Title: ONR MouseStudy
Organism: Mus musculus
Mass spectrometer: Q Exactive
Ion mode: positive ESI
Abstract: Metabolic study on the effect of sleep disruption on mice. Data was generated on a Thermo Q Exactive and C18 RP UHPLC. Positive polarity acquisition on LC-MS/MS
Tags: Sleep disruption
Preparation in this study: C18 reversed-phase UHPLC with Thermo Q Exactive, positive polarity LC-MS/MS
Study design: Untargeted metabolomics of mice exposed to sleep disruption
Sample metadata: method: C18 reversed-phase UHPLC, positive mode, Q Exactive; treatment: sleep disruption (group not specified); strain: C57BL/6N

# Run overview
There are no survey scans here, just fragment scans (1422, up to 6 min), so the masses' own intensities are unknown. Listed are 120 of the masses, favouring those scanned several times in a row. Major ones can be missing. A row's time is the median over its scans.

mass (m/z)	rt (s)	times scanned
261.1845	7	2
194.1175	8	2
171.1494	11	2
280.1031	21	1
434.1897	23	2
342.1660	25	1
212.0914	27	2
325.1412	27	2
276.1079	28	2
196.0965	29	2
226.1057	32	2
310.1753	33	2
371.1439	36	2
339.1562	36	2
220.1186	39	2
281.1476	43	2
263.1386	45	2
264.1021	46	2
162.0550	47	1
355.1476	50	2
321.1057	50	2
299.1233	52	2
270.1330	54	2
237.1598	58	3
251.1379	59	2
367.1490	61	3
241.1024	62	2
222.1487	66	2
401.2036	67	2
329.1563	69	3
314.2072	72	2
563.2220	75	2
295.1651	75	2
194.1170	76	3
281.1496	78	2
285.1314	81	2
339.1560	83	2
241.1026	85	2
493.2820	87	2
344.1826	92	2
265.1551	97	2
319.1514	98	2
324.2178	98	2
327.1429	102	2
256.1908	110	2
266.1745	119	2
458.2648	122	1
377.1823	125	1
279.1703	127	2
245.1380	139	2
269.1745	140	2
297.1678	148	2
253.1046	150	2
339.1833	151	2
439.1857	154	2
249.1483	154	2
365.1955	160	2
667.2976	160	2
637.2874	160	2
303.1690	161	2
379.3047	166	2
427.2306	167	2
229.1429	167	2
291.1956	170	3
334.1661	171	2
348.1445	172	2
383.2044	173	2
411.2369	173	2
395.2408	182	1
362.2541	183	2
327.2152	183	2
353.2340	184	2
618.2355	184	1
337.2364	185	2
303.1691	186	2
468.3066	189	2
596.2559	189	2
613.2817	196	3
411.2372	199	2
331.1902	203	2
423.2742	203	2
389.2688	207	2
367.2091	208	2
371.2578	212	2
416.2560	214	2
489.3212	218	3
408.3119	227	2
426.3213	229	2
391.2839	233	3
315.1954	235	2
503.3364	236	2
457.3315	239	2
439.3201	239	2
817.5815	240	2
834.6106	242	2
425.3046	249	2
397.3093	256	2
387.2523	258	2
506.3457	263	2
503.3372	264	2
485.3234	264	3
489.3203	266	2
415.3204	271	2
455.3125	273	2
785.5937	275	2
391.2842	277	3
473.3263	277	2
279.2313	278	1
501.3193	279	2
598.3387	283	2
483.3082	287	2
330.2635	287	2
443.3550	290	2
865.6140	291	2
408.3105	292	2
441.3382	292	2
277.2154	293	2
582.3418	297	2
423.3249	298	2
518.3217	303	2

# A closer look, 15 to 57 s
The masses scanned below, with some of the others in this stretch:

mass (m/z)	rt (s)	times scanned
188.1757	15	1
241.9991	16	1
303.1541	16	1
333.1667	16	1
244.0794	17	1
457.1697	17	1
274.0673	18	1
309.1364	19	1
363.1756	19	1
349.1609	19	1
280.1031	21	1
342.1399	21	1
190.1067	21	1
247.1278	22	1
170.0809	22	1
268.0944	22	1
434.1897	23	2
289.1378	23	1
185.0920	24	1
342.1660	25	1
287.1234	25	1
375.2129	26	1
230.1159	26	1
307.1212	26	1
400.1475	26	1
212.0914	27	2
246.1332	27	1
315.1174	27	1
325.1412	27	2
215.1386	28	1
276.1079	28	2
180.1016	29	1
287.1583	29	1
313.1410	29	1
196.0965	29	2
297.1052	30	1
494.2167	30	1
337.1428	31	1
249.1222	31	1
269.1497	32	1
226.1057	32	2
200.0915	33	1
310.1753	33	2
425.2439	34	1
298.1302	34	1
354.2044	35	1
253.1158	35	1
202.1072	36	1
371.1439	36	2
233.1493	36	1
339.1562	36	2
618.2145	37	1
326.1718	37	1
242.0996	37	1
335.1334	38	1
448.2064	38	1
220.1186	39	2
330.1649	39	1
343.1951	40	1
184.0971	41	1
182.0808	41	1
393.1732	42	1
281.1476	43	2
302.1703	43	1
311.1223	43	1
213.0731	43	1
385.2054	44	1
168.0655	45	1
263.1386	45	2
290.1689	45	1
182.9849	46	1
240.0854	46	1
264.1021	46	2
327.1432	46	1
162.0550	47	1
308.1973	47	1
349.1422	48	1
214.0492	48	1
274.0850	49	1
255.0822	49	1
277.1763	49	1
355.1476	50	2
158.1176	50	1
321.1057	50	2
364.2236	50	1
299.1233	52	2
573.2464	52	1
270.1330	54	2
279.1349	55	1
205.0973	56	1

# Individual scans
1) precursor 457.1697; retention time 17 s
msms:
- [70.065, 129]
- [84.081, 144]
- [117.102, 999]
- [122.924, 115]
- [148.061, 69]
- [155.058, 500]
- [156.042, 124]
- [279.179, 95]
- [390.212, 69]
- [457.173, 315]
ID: Fragments with one fitting formula: 117.102 C5H13N2O+, 84.081 C5H10N+, 70.065 C4H8N+.

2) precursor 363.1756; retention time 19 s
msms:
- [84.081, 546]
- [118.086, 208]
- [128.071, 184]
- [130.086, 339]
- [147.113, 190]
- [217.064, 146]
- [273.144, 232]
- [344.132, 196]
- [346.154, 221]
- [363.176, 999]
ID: Fragments with one fitting formula: 147.113 C6H15N2O2+, 118.086 C5H12NO2+, 84.081 C5H10N+. Often a marker: 84.081 (lysine or pipecolate immonium); isomers are possible. Tentative formulas, best first: C15H27N2O8+, score 0.14.

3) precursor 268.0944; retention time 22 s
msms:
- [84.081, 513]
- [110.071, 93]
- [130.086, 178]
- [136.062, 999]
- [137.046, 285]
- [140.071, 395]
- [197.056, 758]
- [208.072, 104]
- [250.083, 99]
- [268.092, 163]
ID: Fragments with one fitting formula: 84.081 C5H10N+. Often a marker: 84.081 (lysine or pipecolate immonium); isomers are possible.

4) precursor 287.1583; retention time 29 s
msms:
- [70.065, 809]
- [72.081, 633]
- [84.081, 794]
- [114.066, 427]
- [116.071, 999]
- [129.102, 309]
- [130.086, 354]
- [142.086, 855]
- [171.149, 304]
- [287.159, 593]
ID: C13H23N2O5+; most likely C13H22N2O5 as [M+H]+. No structure assigned.
Assigned peaks: 287.159 = C13H23N2O5+ precursor; 171.149 = C9H19N2O+; 142.086 = C7H12NO2+; 130.086 = C6H12NO2+; 129.102 = C6H13N2O+; 116.071 = C5H10NO2+; 84.081 = C5H10N+; 72.081 = C4H10N+; 70.065 = C4H8N+

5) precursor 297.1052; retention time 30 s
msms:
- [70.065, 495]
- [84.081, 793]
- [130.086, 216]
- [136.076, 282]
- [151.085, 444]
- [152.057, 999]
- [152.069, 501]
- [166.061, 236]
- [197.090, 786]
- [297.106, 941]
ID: C11H18N2NaO6+; most likely C11H18N2O6 as [M+Na]+. No structure assigned. This scan alone may not settle the call.
Assigned peaks: 297.106 = C11H18N2NaO6+ precursor; 197.090 = C7H14N2NaO3+; 151.085 = C6H12N2NaO+; 136.076 = C8H10NO+; 130.086 = C6H12NO2+; 84.081 = C5H10N+; 70.065 = C4H8N+
Ranked candidates for C11H18N2O6 [M+Na]+: CC(=O)NCCCC(NC(=O)CCC(=O)O)C(=O)O (in silico): 0.10; none of these: 0.90

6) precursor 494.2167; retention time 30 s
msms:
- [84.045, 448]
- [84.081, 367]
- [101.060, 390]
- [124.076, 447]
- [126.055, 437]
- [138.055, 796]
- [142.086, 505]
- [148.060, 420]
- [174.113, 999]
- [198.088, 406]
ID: Fragments with one fitting formula: 142.086 C7H12NO2+, 84.081 C5H10N+, 84.045 C4H6NO+. Often a marker: 84.081 (lysine or pipecolate immonium), 84.045 (glutamate or glutamine fragment); isomers are possible.

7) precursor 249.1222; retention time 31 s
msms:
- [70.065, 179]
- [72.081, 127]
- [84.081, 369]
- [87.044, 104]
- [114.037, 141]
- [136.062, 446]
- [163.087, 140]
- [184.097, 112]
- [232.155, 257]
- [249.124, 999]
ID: Fragments with one fitting formula: 87.044 C4H7O2+, 84.081 C5H10N+, 72.081 C4H10N+, 70.065 C4H8N+. Often a marker: 84.081 (lysine or pipecolate immonium), 70.065 (proline immonium); isomers are possible.

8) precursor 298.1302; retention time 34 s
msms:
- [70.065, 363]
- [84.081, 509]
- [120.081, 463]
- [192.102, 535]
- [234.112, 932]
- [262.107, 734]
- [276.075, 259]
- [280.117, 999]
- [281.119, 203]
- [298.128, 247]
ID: C14H20NO6+; most likely C14H19NO6 as [M+H]+. No structure assigned. Likely class: Carboxylic acids and derivatives.
Assigned peaks: 298.128 = C14H20NO6+ precursor; 280.117 = C14H18NO5+ loss of H2O; 262.107 = C14H16NO4+ loss of 2 H2O; 234.112 = C13H16NO3+ loss of CH2O2 + H2O; 192.102 = C11H14NO2+; 120.081 = C8H10N+; 84.081 = C5H10N+; 70.065 = C4H8N+
Ranked candidates for C14H19NO6 [M+H]+: O=C(O)C(Cc1ccccc1)NCC(=O)C(O)C(O)CO: 0.22; O=C(O)C(Cc1ccccc1)NCC1(O)OCC(O)C1O: 0.18; O=CC(NC(Cc1ccccc1)C(=O)O)C(O)C(O)CO (in silico): 0.03; none of these: 0.57

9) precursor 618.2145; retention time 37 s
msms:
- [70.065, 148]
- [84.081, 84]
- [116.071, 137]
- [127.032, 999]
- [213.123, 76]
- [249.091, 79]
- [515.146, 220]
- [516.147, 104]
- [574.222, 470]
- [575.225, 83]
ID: Fragments with one fitting formula: 116.071 C5H10NO2+, 84.081 C5H10N+, 70.065 C4H8N+.

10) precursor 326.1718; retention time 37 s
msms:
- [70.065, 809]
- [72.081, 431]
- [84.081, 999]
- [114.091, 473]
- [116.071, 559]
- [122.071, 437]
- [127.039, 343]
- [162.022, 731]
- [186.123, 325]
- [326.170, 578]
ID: Best ion formula, uncertain: C15H24N3O5+.
Assigned peaks: 326.170 = C15H24N3O5+ precursor; 186.123 = C8H16N3O2+; 127.039 = C6H7O3+; 122.071 = C6H8N3+; 116.071 = C5H10NO2+; 114.091 = C6H12NO+; 84.081 = C5H10N+; 72.081 = C4H10N+; 70.065 = C4H8N+

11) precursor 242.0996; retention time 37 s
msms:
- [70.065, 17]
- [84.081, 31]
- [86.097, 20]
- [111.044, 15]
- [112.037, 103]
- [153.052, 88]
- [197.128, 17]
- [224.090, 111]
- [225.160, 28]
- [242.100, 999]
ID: [M+Na]+ of C9H17NO5, probably pantothenic acid, CC(C)(CO)C(O)C(=O)NCCC(=O)O. This scan alone may not settle the call.
Assigned peaks: 242.100 = C9H17NNaO5+ precursor; 224.090 = C9H15NNaO4+ loss of H2O; 153.052 = C6H10NaO3+ loss of C3H7NO2; 112.037 = C3H7NNaO2+; 111.044 = C6H7O2+; 86.097 = C5H12N+; 84.081 = C5H10N+; 70.065 = C4H8N+
Ranked candidates for C9H17NO5 [M+Na]+: pantothenic acid, CC(C)(CO)C(O)C(=O)NCCC(=O)O: 0.74; none of these: 0.26

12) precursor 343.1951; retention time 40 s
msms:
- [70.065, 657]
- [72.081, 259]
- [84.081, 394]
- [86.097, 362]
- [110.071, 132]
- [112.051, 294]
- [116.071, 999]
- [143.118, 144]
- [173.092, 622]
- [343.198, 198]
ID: Best ion formula, uncertain: C15H27N4O5+. This scan alone may not settle the call.
Assigned peaks: 343.198 = C15H27N4O5+ precursor; 173.092 = C7H13N2O3+; 143.118 = C7H15N2O+; 116.071 = C5H10NO2+; 112.051 = C4H6N3O+; 110.071 = C5H8N3+; 86.097 = C5H12N+; 84.081 = C5H10N+; 72.081 = C4H10N+; 70.065 = C4H8N+

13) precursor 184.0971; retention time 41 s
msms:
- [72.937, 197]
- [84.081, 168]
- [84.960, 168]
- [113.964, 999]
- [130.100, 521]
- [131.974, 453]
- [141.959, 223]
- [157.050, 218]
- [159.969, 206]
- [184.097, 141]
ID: The ion is C9H14NO3+. Some main peaks are unassigned, so the spectrum may be mixed.

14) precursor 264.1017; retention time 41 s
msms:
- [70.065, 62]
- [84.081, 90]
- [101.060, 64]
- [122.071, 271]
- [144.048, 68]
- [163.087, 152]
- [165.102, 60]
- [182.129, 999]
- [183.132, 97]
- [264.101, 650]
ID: Fragments with one fitting formula: 84.081 C5H10N+, 70.065 C4H8N+. Tentative formulas, best first: C9H18N3O4S+, score 0.11.

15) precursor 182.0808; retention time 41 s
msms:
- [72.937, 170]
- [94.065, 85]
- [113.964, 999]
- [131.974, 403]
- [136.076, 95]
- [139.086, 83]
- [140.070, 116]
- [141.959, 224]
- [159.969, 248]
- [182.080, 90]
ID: Best ion formula, uncertain: C9H12NO3+. This scan alone may not settle the call. Some main peaks are unassigned, so the spectrum may be mixed.

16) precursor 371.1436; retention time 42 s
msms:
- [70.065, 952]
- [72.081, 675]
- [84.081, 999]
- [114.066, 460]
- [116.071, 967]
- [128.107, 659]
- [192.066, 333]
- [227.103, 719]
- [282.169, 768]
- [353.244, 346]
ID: Best ion formula, uncertain: C16H23N2O8+. This scan alone may not settle the call.
Assigned peaks: 227.103 = C10H15N2O4+; 192.066 = C10H10NO3+; 128.107 = C7H14NO+; 116.071 = C5H10NO2+; 84.081 = C5H10N+; 72.081 = C4H10N+; 70.065 = C4H8N+

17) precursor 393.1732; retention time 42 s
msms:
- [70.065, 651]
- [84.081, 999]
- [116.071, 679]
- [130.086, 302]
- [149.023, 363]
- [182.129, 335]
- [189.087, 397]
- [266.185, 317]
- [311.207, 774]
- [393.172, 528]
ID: Fragments with one fitting formula: 130.086 C6H12NO2+, 116.071 C5H10NO2+, 84.081 C5H10N+, 70.065 C4H8N+. Often a marker: 84.081 (lysine or pipecolate immonium), 70.065 (proline immonium); isomers are possible.

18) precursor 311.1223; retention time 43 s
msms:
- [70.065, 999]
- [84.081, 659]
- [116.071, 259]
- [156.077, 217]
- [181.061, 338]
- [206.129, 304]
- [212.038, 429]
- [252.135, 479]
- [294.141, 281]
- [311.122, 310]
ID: C12H20N2NaO6+; most likely C12H20N2O6 as [M+Na]+. No structure assigned. This ion alone may not settle the call.
Assigned peaks: 311.122 = C12H20N2NaO6+ precursor; 181.061 = C8H9N2O3+; 116.071 = C5H10NO2+; 84.081 = C5H10N+; 70.065 = C4H8N+

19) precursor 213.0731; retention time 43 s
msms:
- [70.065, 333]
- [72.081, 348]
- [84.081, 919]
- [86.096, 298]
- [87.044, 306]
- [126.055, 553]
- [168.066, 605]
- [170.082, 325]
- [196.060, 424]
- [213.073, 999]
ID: Fragments with one fitting formula: 87.044 C4H7O2+, 70.065 C4H8N+. Often a marker: 70.065 (proline immonium); isomers are possible.

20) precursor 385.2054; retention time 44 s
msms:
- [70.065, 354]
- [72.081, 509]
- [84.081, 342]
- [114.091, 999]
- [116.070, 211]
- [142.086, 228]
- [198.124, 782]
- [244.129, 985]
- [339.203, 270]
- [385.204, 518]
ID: Fragments with one fitting formula: 116.070 C5H10NO2+, 84.081 C5H10N+, 72.081 C4H10N+, 70.065 C4H8N+. Often a marker: 84.081 (lysine or pipecolate immonium), 70.065 (proline immonium); isomers are possible.

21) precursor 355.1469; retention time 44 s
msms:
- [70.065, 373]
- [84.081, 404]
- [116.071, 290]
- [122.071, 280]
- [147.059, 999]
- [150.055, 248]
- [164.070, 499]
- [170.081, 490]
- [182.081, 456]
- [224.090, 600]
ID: Fragments with one fitting formula: 116.071 C5H10NO2+, 84.081 C5H10N+, 70.065 C4H8N+. Often a marker: 84.081 (lysine or pipecolate immonium), 70.065 (proline immonium); isomers are possible.

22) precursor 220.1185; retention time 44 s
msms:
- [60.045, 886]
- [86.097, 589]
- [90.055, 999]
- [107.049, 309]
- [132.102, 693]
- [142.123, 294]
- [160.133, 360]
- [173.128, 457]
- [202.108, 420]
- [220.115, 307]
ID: Elutes with scan 11, and together they fit one molecule, C9H17NO5, as [M+Na]+ there and [M+H]+ here. That would make the ion C9H18NO5+.
Assigned peaks: 220.115 = C9H18NO5+ precursor; 202.108 = C9H16NO4+ loss of H2O; 142.123 = C8H16NO+ loss of CH2O4; 132.102 = C6H14NO2+ loss of C3H4O3; 107.049 = C7H7O+; 90.055 = C3H8NO2+; 86.097 = C5H12N+; 60.045 = C2H6NO+
Ranked candidates for C9H17NO5 [M+H]+: pantothenic acid, CC(C)(CO)C(O)C(=O)NCCC(=O)O: 0.16; CCCC(O)CC(=O)NC(CO)C(=O)O (in silico): 0.05; 2-(2,3-dihydroxypropanoylamino)-3-methylpentanoic acid, CCC(C)C(NC(=O)C(O)CO)C(=O)O: 0.03; none of these: 0.76

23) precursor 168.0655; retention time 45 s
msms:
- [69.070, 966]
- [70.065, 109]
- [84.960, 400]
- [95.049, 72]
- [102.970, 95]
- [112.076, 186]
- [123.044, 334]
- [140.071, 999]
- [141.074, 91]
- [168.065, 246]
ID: The ion is C8H10NO3+.
Assigned peaks: 168.065 = C8H10NO3+ precursor; 140.071 = C7H10NO2+ loss of CO; 123.044 = C7H7O2+ loss of CH3NO; 112.076 = C6H10NO+ loss of C2O2; 95.049 = C6H7O+ loss of C2H3NO2; 70.065 = C4H8N+ loss of C4H2O3; 69.070 = C5H9+ loss of C3HNO3

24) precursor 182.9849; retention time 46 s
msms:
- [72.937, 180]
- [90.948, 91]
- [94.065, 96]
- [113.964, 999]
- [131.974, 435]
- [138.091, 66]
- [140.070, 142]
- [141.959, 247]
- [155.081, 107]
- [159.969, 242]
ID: Likely inorganic or metal-containing ion.

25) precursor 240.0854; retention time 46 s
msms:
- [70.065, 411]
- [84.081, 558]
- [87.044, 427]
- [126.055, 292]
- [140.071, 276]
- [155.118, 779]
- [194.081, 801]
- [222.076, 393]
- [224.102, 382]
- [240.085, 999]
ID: Best ion formula, uncertain: C11H14NO5+.
Assigned peaks: 240.085 = C11H14NO5+ precursor; 222.076 = C11H12NO4+ loss of H2O; 194.081 = C10H12NO3+ loss of CH2O2; 140.071 = C7H10NO2+; 126.055 = C6H8NO2+; 87.044 = C4H7O2+; 84.081 = C5H10N+; 70.065 = C4H8N+

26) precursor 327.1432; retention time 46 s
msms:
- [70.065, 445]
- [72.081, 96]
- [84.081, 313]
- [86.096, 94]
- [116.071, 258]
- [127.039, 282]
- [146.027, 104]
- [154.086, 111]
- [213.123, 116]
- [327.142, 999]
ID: Fragments with one fitting formula: 116.071 C5H10NO2+, 86.096 C5H12N+, 84.081 C5H10N+, 72.081 C4H10N+, 70.065 C4H8N+. Often a marker: 86.096 (leucine or isoleucine immonium), 84.081 (lysine or pipecolate immonium), 70.065 (proline immonium); isomers are possible.

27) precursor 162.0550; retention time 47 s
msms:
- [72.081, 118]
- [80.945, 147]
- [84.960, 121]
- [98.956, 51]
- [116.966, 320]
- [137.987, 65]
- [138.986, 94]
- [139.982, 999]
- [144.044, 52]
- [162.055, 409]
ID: Best ion formula, uncertain: C9H8NO2+. Possibly formed in the source. Some main peaks are unassigned, so the spectrum may be mixed.

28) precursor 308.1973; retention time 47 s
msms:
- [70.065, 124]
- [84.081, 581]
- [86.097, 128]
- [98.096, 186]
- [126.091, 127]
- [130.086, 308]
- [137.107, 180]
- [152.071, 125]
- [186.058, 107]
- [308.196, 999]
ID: Best ion formula, uncertain: C16H26N3O3+.
Assigned peaks: 308.196 = C16H26N3O3+ precursor; 152.071 = C8H10NO2+; 137.107 = C8H13N2+; 130.086 = C6H12NO2+; 126.091 = C7H12NO+; 98.096 = C6H12N+; 86.097 = C5H12N+; 84.081 = C5H10N+; 70.065 = C4H8N+

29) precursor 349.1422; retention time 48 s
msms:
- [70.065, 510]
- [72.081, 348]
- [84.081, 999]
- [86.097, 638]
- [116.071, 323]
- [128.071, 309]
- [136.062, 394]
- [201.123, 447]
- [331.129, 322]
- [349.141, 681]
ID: Fragments with one fitting formula: 116.071 C5H10NO2+, 86.097 C5H12N+, 84.081 C5H10N+, 72.081 C4H10N+, 70.065 C4H8N+. Often a marker: 86.097 (leucine or isoleucine immonium), 84.081 (lysine or pipecolate immonium), 70.065 (proline immonium); isomers are possible.

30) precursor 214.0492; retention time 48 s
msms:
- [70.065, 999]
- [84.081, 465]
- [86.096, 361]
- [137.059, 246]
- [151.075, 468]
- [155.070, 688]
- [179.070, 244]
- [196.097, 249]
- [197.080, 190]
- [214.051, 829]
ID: Best ion formula, uncertain: C7H13NNaO3S+. The call may need more than this one scan.
Assigned peaks: 214.051 = C7H13NNaO3S+ precursor; 86.096 = C5H12N+; 84.081 = C5H10N+; 70.065 = C4H8N+
Ranked candidates for C7H13NO3S [M+Na]+: N-acetyl-dl-methionine, CSCCC(NC(C)=O)C(=O)O: 0.41; none of these: 0.59

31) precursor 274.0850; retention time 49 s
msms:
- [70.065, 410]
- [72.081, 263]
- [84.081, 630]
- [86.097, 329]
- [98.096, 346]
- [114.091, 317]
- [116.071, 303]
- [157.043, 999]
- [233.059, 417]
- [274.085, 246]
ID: Best ion formula, uncertain: C18H12NO2+. This scan alone may not settle the call.

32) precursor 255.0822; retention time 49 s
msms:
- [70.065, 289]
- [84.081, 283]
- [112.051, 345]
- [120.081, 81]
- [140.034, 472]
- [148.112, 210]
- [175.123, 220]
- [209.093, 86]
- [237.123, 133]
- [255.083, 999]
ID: Unknown.

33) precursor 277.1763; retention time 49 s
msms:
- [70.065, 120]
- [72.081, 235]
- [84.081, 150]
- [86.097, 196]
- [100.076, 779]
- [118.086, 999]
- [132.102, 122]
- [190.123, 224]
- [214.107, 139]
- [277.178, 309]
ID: C12H25N2O5+; most likely C12H24N2O5 as [M+H]+. No structure assigned. Likely class: Carboxylic acids and derivatives.
Assigned peaks: 277.178 = C12H25N2O5+ precursor; 214.107 = C10H16NO4+; 132.102 = C6H14NO2+; 118.086 = C5H12NO2+; 100.076 = C5H10NO+; 86.097 = C5H12N+; 84.081 = C5H10N+; 72.081 = C4H10N+; 70.065 = C4H8N+

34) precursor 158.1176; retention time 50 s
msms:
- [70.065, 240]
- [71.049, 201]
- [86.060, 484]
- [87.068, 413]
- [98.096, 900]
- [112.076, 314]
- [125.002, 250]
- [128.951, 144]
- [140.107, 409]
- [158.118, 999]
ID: C8H16NO2+; most likely C8H15NO2 as [M+H]+. No structure assigned.
Assigned peaks: 158.118 = C8H16NO2+ precursor; 140.107 = C8H14NO+ loss of H2O; 112.076 = C6H10NO+ loss of C2H6O; 98.096 = C6H12N+ loss of C2H4O2; 86.060 = C4H8NO+ loss of C4H8O; 71.049 = C4H7O+ loss of C4H9NO; 70.065 = C4H8N+ loss of C4H8O2

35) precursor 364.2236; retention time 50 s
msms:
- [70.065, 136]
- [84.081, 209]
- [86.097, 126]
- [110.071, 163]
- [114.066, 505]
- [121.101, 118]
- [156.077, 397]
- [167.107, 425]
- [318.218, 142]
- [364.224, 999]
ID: Best ion formula, uncertain: C19H30N3O4+. This scan alone may not settle the call.
Assigned peaks: 364.224 = C19H30N3O4+ precursor; 318.218 = C18H28N3O2+ loss of CH2O2; 167.107 = C10H15O2+; 156.077 = C6H10N3O2+; 114.066 = C4H8N3O+; 110.071 = C5H8N3+; 86.097 = C5H12N+; 84.081 = C5H10N+; 70.065 = C4H8N+

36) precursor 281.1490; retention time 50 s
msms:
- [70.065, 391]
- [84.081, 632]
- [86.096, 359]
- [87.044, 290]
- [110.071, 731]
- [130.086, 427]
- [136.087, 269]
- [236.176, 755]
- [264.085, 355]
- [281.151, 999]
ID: Best ion formula, uncertain: C14H21N2O4+. This scan alone may not settle the call.
Assigned peaks: 281.151 = C14H21N2O4+ precursor; 130.086 = C6H12NO2+; 87.044 = C4H7O2+; 86.096 = C5H12N+; 84.081 = C5H10N+; 70.065 = C4H8N+

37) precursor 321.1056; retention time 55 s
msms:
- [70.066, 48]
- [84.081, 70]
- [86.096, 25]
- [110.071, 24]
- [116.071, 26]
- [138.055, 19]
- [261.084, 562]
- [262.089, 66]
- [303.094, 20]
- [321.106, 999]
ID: The ion is C13H18N2NaO6+. This ion alone may not settle the call.
Assigned peaks: 321.106 = C13H18N2NaO6+ precursor; 261.084 = C11H14N2NaO4+ loss of C2H4O2; 116.071 = C5H10NO2+; 86.096 = C5H12N+; 84.081 = C5H10N+; 70.066 = C4H8N+

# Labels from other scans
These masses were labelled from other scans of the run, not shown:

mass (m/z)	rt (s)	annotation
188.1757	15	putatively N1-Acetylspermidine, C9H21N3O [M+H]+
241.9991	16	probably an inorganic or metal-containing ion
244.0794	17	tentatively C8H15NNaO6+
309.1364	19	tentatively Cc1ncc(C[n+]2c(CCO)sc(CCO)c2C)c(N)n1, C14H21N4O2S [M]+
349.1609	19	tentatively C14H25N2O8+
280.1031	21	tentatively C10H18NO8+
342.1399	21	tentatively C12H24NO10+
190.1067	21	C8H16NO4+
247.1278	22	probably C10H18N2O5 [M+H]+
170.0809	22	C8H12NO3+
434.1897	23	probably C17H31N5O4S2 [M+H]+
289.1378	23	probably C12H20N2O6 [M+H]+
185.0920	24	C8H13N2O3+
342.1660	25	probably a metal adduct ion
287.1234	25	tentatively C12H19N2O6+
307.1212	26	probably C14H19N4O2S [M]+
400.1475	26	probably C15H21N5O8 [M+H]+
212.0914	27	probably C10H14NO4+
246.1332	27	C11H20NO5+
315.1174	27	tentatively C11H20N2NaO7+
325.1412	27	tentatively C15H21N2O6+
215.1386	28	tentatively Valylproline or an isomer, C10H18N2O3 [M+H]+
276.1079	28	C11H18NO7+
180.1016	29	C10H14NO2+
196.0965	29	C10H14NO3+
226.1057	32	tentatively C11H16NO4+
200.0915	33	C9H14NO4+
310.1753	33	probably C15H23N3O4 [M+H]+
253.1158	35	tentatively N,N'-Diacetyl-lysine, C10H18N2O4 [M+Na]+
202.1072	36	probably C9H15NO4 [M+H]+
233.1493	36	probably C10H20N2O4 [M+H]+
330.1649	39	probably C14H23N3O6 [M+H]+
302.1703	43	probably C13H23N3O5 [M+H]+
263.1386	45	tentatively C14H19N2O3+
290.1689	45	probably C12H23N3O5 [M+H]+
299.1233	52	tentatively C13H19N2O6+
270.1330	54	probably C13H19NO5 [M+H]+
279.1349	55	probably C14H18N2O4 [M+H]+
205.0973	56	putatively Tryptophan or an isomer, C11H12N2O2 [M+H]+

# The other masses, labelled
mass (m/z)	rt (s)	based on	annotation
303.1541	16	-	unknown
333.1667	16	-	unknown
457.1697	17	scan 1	unknown
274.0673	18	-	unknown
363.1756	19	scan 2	unknown
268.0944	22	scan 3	unknown
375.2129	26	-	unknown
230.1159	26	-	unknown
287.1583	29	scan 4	probably C13H22N2O5 [M+H]+
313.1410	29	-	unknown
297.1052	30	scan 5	probably C11H18N2O6 [M+Na]+
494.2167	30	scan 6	unknown
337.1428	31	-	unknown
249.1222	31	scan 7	unknown
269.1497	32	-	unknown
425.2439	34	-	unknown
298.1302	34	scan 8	probably C14H19NO6 [M+H]+
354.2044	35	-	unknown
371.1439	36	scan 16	tentatively C16H23N2O8+
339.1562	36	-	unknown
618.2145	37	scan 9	unknown
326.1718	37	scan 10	tentatively C15H24N3O5+
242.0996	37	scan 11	likely pantothenic acid, C9H17NO5 [M+Na]+
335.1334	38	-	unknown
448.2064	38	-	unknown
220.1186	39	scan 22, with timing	probably [M+H]+ of the molecule that gives 242.0996 (likely pantothenic acid)
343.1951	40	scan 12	tentatively C15H27N4O5+
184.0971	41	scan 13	probably C9H14NO3+ (the spectrum may be mixed)
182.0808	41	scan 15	tentatively C9H12NO3+ (the spectrum may be mixed)
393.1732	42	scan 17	unknown
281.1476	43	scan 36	tentatively C14H21N2O4+
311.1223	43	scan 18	probably C12H20N2O6 [M+Na]+
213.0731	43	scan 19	unknown
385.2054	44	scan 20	unknown
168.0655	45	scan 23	C8H10NO3+
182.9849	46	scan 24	probably an inorganic or metal-containing ion
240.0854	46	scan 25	tentatively C11H14NO5+
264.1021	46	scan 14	unknown
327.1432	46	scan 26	unknown
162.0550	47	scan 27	tentatively C9H8NO2+ (the spectrum may be mixed)
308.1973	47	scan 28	tentatively C16H26N3O3+
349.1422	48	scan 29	unknown
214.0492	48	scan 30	tentatively C7H13NNaO3S+
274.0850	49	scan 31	tentatively C18H12NO2+
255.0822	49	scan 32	unknown
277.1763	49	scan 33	probably C12H24N2O5 [M+H]+
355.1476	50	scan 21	unknown
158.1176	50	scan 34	probably C8H15NO2 [M+H]+
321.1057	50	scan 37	probably C13H18N2NaO6+
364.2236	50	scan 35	tentatively C19H30N3O4+
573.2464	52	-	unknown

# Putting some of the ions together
- At 37 s, 2 masses probably come from one molecule, likely pantothenic acid (C9H17NO5): 242.0996 [M+Na]+ and 220.1186 [M+H]+.